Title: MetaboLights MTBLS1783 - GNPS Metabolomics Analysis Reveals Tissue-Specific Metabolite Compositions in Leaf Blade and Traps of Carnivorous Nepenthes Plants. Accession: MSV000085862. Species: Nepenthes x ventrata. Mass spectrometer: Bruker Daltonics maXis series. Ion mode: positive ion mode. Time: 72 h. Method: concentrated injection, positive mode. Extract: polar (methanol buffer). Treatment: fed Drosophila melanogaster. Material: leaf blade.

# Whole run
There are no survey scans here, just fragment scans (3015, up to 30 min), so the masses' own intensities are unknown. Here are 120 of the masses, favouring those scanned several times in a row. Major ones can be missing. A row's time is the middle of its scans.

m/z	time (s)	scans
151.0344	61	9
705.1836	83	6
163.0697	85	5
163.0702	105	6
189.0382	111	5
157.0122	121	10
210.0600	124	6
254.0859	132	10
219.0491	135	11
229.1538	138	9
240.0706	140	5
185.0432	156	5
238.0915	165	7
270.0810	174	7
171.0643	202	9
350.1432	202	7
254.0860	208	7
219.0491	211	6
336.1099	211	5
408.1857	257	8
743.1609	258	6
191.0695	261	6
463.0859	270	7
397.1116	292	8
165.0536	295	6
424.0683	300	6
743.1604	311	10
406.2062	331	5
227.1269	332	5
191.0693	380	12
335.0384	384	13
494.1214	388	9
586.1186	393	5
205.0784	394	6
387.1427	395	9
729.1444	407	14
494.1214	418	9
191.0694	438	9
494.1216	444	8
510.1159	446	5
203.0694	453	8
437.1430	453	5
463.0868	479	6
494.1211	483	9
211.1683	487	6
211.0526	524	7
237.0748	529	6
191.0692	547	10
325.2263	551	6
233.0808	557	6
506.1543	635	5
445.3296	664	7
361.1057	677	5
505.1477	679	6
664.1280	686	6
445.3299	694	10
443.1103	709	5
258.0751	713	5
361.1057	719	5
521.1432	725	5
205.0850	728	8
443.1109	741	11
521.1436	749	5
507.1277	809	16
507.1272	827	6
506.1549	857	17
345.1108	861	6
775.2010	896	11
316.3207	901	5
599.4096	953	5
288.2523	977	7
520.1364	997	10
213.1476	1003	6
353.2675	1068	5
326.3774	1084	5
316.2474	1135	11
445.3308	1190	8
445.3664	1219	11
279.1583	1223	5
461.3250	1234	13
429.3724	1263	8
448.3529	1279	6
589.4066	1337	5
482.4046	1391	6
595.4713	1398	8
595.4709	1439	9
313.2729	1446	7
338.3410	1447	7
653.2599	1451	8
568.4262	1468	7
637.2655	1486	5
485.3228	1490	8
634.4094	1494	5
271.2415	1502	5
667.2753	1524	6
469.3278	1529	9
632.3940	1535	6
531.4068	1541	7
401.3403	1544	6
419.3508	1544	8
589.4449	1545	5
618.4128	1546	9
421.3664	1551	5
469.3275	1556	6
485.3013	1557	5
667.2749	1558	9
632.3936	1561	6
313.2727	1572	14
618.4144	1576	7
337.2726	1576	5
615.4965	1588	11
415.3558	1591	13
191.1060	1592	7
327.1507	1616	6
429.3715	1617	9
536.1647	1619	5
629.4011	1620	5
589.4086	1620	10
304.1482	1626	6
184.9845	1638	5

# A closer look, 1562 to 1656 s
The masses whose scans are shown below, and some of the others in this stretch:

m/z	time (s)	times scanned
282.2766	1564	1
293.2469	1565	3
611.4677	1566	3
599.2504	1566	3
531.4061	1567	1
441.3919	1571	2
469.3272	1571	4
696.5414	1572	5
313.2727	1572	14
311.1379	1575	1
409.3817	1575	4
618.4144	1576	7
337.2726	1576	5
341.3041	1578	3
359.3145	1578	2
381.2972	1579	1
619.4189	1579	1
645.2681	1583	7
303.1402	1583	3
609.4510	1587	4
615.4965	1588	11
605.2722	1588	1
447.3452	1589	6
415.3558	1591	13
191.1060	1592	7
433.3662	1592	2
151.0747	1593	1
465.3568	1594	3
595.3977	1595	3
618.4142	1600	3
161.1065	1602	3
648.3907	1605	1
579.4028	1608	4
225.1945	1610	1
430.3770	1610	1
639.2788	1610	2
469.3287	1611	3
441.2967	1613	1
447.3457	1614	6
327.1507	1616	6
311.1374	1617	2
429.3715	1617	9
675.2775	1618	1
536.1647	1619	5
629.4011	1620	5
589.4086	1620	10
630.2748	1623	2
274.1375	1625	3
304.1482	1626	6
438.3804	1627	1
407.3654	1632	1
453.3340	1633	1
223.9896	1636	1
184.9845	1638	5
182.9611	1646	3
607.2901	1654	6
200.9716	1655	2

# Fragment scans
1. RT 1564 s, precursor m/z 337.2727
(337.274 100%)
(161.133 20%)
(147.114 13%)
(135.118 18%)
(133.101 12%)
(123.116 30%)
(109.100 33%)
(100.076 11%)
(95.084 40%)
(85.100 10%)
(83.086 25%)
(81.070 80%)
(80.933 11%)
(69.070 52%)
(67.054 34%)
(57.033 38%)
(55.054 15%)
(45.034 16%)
Composition C21H37O3+; not identified further. Confidence 0.99.
Assigned peaks:
337.274: C21H37O3+ (precursor)
133.101: C10H13+
123.116: C9H15+
85.100: C6H13+
81.070: C6H9+
69.070: C5H9+
67.054: C5H7+
57.033: C3H5O+
55.054: C4H7+
45.034: C2H5O+

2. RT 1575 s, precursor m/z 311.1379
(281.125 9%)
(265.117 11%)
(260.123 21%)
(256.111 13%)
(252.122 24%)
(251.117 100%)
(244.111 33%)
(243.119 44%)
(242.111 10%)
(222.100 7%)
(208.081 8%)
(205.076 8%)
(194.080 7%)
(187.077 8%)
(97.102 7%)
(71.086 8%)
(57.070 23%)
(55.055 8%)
[M+H]+ of C18H18N2O3; a weak lead is Orantinib, Cc1[nH]c(C=C2C(O)=Nc3ccccc32)c(C)c1CCC(=O)O or something close to it.

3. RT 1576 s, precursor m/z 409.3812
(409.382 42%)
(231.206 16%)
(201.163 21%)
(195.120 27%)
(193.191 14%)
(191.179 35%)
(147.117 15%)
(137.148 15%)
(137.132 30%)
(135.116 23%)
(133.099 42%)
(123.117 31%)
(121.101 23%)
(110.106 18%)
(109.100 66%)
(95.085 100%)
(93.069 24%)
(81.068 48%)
Composition C30H49+; not identified further. Confidence 0.96.
Assigned peaks:
409.382: C30H49+ (precursor)
201.163: C15H21+
191.179: C14H23+
147.117: C11H15+
137.132: C10H17+
135.116: C10H15+
123.117: C9H15+
121.101: C9H13+
109.100: C8H13+
95.085: C7H11+
93.069: C7H9+
Structure candidates for C30H48 [M+H]+, most likely first:
0.09 CC(C)C1=C2CCC3(C)C(CC=C4C5CC(C)(C)CCC5(C)CCC43C)C2(C)CC1
0.05 C=C(C)C1CCC2(C)CCC3(C)C(CCC4C5(C)CCC(=C(C)C)C5CCC43C)C12
0.03 CC(C)C1CCC2C1(C)CCC1(C)C3=CC=C4C(C)(C)CCCC4(C)C3CCC21C
0.83 other

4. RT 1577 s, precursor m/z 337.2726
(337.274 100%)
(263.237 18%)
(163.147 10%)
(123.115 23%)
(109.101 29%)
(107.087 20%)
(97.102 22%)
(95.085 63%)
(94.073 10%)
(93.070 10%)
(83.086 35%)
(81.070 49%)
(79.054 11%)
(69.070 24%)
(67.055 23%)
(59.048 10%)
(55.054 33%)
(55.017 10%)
Composition C21H37O3+; not identified further. Confidence 0.99.
Assigned peaks:
337.274: C21H37O3+ (precursor)
263.237: C18H31O+
163.147: C12H19+
109.101: C8H13+
97.102: C7H13+
95.085: C7H11+
93.070: C7H9+
83.086: C6H11+
81.070: C6H9+
79.054: C6H7+
69.070: C5H9+
67.055: C5H7+
55.054: C4H7+
55.017: C3H3O+

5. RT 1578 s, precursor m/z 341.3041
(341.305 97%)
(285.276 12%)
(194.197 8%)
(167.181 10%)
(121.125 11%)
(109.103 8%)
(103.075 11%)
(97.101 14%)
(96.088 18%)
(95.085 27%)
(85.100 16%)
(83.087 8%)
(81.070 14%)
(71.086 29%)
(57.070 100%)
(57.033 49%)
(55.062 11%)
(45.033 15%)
Composition C21H41O3+; not identified further. Confidence 1.00. Likely class: Glycerolipids.
Assigned peaks:
341.305: C21H41O3+ (precursor)
103.075: C5H11O2+
97.101: C7H13+
95.085: C7H11+
85.100: C6H13+
81.070: C6H9+
71.086: C5H11+
57.070: C4H9+
57.033: C3H5O+
45.033: C2H5O+

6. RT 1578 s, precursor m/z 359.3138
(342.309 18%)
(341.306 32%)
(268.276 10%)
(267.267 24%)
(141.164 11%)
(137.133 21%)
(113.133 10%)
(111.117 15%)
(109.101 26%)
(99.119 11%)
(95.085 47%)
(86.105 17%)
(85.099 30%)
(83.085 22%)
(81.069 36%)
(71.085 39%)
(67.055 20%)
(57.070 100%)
[M+H]+ of C21H42O4. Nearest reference: MG 18:0; the fit is partial. Belongs to monoacylglycerol.
Assigned peaks:
267.267: C18H35O+
137.133: C10H17+
111.117: C8H15+
109.101: C8H13+
95.085: C7H11+
83.085: C6H11+
81.069: C6H9+
71.085: C5H11+
67.055: C5H7+
57.070: C4H9+

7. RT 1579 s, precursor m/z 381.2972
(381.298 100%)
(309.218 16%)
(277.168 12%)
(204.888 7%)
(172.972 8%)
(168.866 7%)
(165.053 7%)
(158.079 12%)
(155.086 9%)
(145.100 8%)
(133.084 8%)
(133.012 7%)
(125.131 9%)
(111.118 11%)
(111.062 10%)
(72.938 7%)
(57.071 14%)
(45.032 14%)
Appears at about the same time as scan 6, and the two masses fit one molecule, C21H42O4, as [M+H]+ there and [M+Na]+ here. That would make the ion C21H42NaO4+.

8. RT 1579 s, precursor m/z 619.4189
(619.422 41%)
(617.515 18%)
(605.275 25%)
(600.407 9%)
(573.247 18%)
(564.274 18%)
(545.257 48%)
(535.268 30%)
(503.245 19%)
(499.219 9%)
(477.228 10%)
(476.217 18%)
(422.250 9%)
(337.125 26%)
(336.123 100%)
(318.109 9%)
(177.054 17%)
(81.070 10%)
By mass alone: 81.070 C6H9+. Formula: undetermined. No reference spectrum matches.

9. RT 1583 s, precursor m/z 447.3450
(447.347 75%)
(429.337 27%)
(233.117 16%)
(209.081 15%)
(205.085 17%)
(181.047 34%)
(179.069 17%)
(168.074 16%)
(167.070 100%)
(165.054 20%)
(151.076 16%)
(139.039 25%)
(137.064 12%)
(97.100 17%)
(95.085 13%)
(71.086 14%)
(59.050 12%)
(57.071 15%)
Composition C28H47O4+; not identified further. Confidence 0.98.
Assigned peaks:
447.347: C28H47O4+ (precursor)
429.337: C28H45O3+
233.117: C14H17O3+
209.081: C11H13O4+
205.085: C12H13O3+
167.070: C9H11O3+
165.054: C9H9O3+
151.076: C9H11O2+
139.039: C7H7O3+
97.100: C7H13+
95.085: C7H11+
71.086: C5H11+
Structure candidates for C28H46O4 [M+H]+, most likely first:
0.32 Cc1c(O)cc2c(c1C(=O)O)OC(C)(CCCC(C)CCCC(C)CCCC(C)C)CC2
0.12 Cc1cc(O)cc2c1OC(C)(CCCC(C)CCCC(C)CCC(C)C(C)C(=O)O)CC2
0.06 Cc1c(C)c2c(c(C)c1OCCCC(=O)O)CCC(C)(CCCC(C)CCCC(C)C)O2
0.50 other

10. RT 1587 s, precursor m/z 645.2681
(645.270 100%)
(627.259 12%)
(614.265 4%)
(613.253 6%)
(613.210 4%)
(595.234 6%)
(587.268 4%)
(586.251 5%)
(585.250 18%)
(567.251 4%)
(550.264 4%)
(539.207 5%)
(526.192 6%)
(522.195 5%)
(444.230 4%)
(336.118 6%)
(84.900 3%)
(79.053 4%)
C35H41ClF3N2O4+ fits the precursor's mass; [M+H]+ of C35H40ClF3N2O4. Structure not assigned.
Assigned peaks:
645.270: C35H41ClF3N2O4+ (precursor)
627.259: C35H39ClF3N2O3+
595.234: C34H35ClF3N2O2+
585.250: C33H37ClF3N2O2+
567.251: C34H37ClF3NO+•
526.192: C30H31ClF2NO3+
522.195: C31H32ClFO4+•
79.053: C6H7+

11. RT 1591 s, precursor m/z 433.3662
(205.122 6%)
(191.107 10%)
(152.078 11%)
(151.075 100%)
Likely formula C28H48O3 ([M+H]+, ion C28H49O3+). Confidence 0.96. Likely class: Prenol lipids.
Assigned peaks:
205.122: C13H17O2+
191.107: C12H15O2+
151.075: C9H11O2+

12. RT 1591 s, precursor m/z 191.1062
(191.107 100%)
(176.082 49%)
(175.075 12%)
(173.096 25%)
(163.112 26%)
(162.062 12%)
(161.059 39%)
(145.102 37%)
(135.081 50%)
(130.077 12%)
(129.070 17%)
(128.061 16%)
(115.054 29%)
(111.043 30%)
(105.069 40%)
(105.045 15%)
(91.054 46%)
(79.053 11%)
Composition C12H15O2+; not identified further. Confidence 0.99.
Assigned peaks:
191.107: C12H15O2+ (precursor)
175.075: C11H11O2+
173.096: C12H13O+
163.112: C11H15O+
161.059: C10H9O2+
135.081: C9H11O+
130.077: C10H10+•
129.070: C10H9+
128.061: C10H8+•
115.054: C9H7+
111.043: C6H7O2+
105.069: C8H9+
91.054: C7H7+
79.053: C6H7+

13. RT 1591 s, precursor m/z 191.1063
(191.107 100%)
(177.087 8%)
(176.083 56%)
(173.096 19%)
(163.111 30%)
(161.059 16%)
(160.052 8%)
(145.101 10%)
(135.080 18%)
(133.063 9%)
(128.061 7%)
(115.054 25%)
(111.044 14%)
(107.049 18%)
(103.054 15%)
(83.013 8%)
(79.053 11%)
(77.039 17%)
Composition C12H15O2+; not identified further. Confidence 0.99.
Assigned peaks:
191.107: C12H15O2+ (precursor)
176.083: C11H12O2+•
173.096: C12H13O+
163.111: C11H15O+
161.059: C10H9O2+
145.101: C11H13+
135.080: C9H11O+
128.061: C10H8+•
115.054: C9H7+
111.044: C6H7O2+
107.049: C7H7O+
103.054: C8H7+
83.013: C4H3O2+
79.053: C6H7+
77.039: C6H5+

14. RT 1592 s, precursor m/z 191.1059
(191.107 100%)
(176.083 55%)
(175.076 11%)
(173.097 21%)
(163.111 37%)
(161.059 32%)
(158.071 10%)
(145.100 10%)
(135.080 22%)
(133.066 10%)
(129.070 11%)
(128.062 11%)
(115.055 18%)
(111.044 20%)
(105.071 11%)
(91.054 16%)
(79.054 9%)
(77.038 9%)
Composition C12H15O2+; not identified further. Confidence 0.99.
Assigned peaks:
191.107: C12H15O2+ (precursor)
176.083: C11H12O2+•
163.111: C11H15O+
161.059: C10H9O2+
135.080: C9H11O+
129.070: C10H9+
128.062: C10H8+•
115.055: C9H7+
111.044: C6H7O2+
91.054: C7H7+
79.054: C6H7+
77.038: C6H5+

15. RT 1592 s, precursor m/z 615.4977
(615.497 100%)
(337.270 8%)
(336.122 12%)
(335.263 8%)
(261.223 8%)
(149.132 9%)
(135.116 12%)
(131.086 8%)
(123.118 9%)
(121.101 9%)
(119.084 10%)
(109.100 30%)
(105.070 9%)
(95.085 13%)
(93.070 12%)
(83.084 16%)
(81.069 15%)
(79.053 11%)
Likely formula C39H66O5 ([M+H]+, ion C39H67O5+). Confidence 0.92. Likely class: Glycerolipids.
Assigned peaks:
615.497: C39H67O5+ (precursor)
149.132: C11H17+
135.116: C10H15+
131.086: C10H11+
121.101: C9H13+
109.100: C8H13+
105.070: C8H9+
95.085: C7H11+
93.070: C7H9+
83.084: C6H11+
81.069: C6H9+
79.053: C6H7+

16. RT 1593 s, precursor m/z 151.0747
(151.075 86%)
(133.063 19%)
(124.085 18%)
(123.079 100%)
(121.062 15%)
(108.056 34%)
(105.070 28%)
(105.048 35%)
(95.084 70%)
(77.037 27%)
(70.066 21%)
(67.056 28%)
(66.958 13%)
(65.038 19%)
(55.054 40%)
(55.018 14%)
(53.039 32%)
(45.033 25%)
Losses from the precursor: H2O to 133.063, CO to 123.079, CH2O2 to 105.070. By mass alone: 105.070 C8H9+, 70.066 C4H8N+, 65.038 C5H5+, 55.054 C4H7+, 55.018 C3H3O+, 53.039 C4H5+, 45.033 C2H5O+. Often a marker: 70.066 (proline immonium); isomers are possible. Formula: undetermined. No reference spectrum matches.

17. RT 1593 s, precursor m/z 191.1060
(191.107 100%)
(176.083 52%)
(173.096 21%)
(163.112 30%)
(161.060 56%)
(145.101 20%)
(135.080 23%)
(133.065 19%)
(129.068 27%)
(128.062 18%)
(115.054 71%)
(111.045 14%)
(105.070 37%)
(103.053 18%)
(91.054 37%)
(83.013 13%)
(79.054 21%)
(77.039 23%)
Composition C12H15O2+; not identified further. Confidence 0.99.
Assigned peaks:
191.107: C12H15O2+ (precursor)
176.083: C11H12O2+•
173.096: C12H13O+
163.112: C11H15O+
161.060: C10H9O2+
145.101: C11H13+
135.080: C9H11O+
133.065: C9H9O+
128.062: C10H8+•
115.054: C9H7+
111.045: C6H7O2+
105.070: C8H9+
103.053: C8H7+
91.054: C7H7+
83.013: C4H3O2+
79.054: C6H7+
77.039: C6H5+

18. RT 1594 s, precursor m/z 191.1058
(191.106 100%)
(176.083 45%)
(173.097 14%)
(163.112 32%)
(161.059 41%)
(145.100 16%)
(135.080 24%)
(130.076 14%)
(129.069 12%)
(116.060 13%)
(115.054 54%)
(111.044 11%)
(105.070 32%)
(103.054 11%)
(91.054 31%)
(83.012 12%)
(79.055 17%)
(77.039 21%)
Composition C12H15O2+; not identified further. Confidence 0.99.
Assigned peaks:
191.106: C12H15O2+ (precursor)
176.083: C11H12O2+•
173.097: C12H13O+
163.112: C11H15O+
161.059: C10H9O2+
145.100: C11H13+
135.080: C9H11O+
129.069: C10H9+
115.054: C9H7+
111.044: C6H7O2+
105.070: C8H9+
103.054: C8H7+
91.054: C7H7+
83.012: C4H3O2+
77.039: C6H5+

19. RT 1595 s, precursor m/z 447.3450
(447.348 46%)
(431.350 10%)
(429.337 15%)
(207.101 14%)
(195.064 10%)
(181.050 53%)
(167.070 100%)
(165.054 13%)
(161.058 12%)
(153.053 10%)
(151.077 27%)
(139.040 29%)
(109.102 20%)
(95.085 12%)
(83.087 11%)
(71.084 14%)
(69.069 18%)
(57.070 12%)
Composition C28H47O4+; not identified further. Confidence 0.97.
Assigned peaks:
447.348: C28H47O4+ (precursor)
429.337: C28H45O3+
207.101: C12H15O3+
195.064: C10H11O4+
167.070: C9H11O3+
165.054: C9H9O3+
95.085: C7H11+
69.069: C5H9+
57.070: C4H9+

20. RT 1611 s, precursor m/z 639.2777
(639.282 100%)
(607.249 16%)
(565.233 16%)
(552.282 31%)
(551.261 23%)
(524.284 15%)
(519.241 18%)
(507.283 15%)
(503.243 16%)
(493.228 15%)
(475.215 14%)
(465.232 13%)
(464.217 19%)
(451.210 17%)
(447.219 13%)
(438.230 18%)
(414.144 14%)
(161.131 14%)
Best ion formula, uncertain: C36H39N4O7+. A better scan would help confirm this. Confidence 0.58.
Assigned peaks:
639.282: C36H39N4O7+ (precursor)
565.233: C34H33N2O6+
552.282: C34H38N3O4+
519.241: C34H33NO4+•
493.228: C35H29N2O+
475.215: C35H27N2+
464.217: C26H30N3O5+
447.219: C31H29NO2+•
438.230: C29H30N2O2+•
414.144: C24H20N3O4+

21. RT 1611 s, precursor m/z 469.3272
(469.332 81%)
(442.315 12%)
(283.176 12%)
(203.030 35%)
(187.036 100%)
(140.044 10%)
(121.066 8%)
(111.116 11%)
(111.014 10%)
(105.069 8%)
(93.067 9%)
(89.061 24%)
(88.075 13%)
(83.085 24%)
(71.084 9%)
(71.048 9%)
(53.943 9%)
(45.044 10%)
Best ion formula, uncertain: C30H45O4+. A better scan would help confirm this. Some main peaks are unassigned, so the spectrum may be mixed.

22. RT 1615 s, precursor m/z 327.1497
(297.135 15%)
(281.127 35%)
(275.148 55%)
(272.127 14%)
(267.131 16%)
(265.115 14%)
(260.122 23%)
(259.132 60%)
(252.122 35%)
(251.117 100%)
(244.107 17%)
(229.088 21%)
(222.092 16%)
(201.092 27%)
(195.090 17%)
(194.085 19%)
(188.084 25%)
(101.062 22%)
Reads as calcium adduct ion (CaC13H27N4OS+). Confidence 0.53.

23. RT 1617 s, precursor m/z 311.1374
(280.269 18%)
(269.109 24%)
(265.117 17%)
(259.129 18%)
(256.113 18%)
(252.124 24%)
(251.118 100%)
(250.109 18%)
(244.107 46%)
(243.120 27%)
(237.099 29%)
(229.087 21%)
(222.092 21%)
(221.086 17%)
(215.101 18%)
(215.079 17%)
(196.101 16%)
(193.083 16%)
Likely formula C18H18N2O3 ([M+H]+, ion C18H19N2O3+).

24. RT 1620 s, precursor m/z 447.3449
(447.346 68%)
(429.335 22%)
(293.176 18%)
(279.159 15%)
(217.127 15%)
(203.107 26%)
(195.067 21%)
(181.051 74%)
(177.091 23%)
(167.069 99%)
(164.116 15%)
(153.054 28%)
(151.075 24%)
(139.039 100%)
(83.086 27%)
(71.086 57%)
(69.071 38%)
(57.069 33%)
Composition C28H47O4+; not identified further. Confidence 0.99.
Assigned peaks:
447.346: C28H47O4+ (precursor)
429.335: C28H45O3+
279.159: C16H23O4+
203.107: C13H15O2+
177.091: C11H13O2+
167.069: C9H11O3+
153.054: C8H9O3+
151.075: C9H11O2+
139.039: C7H7O3+
83.086: C6H11+
71.086: C5H11+
69.071: C5H9+
57.069: C4H9+

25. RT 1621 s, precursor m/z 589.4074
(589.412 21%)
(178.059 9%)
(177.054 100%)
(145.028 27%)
Best ion formula, uncertain: C35H57O7+. Confidence 0.80.
Assigned peaks:
589.412: C35H57O7+ (precursor)
177.054: C10H9O3+
145.028: C9H5O2+

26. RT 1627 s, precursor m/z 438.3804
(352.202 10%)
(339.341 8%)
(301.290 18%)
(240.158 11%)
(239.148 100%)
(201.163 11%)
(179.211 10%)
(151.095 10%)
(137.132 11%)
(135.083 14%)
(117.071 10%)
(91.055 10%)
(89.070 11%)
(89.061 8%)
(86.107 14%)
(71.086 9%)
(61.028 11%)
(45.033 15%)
By mass alone: 137.132 C10H17+, 89.070 C3H9N2O+, 71.086 C5H11+, 61.028 C2H5O2+, 45.033 C2H5O+. Formula: undetermined. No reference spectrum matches.

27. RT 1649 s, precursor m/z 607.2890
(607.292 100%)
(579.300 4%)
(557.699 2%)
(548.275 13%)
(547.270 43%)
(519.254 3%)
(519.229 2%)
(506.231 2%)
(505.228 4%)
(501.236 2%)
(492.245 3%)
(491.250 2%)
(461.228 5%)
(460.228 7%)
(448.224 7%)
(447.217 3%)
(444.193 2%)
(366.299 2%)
Best ion formula, uncertain: C36H39N4O5+. Confidence 0.88. Likely class: Tetrapyrroles and derivatives.
Assigned peaks:
607.292: C36H39N4O5+ (precursor)
547.270: C34H35N4O3+
501.236: C30H33N2O5+
461.228: C27H31N3O4+•
460.228: C32H30NO2+

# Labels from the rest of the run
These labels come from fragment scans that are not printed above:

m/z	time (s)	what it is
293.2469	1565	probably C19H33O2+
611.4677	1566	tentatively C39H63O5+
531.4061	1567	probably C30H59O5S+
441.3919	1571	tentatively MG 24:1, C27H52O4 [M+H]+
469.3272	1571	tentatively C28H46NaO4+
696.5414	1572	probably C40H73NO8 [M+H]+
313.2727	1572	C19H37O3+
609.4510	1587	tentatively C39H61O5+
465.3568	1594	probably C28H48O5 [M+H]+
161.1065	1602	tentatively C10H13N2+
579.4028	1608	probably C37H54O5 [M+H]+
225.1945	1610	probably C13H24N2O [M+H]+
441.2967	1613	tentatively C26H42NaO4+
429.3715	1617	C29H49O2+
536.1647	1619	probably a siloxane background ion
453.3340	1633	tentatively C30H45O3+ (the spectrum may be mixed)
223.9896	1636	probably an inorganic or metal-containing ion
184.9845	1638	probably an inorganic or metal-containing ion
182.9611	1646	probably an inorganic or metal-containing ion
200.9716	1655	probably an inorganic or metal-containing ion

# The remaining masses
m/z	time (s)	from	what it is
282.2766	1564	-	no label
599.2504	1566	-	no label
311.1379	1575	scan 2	tentatively Orantinib or an isomer, C18H18N2O3 [M+H]+
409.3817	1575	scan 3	C30H49+
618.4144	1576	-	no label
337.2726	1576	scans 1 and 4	C21H37O3+
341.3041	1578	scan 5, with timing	probably [M+H-H2O]+ of the molecule that gives 359.3145 (tentatively MG 18:0 or an isomer)
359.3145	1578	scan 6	tentatively MG 18:0 or an isomer, C21H42O4 [M+H]+
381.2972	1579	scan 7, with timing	probably [M+Na]+ of the molecule that gives 359.3145 (tentatively MG 18:0 or an isomer)
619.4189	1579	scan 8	no label
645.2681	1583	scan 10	probably C35H40ClF3N2O4 [M+H]+
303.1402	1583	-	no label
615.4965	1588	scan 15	probably C39H66O5 [M+H]+
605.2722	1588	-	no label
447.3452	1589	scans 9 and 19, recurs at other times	C28H47O4+ (perhaps background, or a peak's tail)
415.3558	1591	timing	probably [M+H-H2O]+ of the molecule that gives 433.3662 (C28H48O3)
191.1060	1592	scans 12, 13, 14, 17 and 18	C12H15O2+
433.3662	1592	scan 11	probably C28H48O3 [M+H]+
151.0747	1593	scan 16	no label
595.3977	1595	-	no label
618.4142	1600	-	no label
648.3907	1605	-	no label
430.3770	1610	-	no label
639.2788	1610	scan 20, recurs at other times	tentatively C36H39N4O7+ (perhaps background, or a peak's tail)
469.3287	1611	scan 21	tentatively C30H45O4+ (the spectrum may be mixed)
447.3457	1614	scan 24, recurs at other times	C28H47O4+ (perhaps background, or a peak's tail)
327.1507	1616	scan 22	probably a calcium adduct ion
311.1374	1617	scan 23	probably C18H18N2O3 [M+H]+
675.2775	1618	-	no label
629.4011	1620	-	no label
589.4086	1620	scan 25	tentatively C35H57O7+
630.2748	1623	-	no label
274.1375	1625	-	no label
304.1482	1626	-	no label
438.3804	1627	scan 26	no label
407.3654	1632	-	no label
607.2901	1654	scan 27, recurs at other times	tentatively C36H39N4O5+ (perhaps background, or a peak's tail)

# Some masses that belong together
- At 1578 s, 3 masses probably come from one molecule, tentatively MG 18:0 or an isomer (C21H42O4): 359.3145 [M+H]+, 381.2972 [M+Na]+ and 341.3041 [M+H-H2O]+.
- At 1592 s, 2 masses probably come from one molecule, C28H48O3: 433.3662 [M+H]+ and 415.3558 [M+H-H2O]+.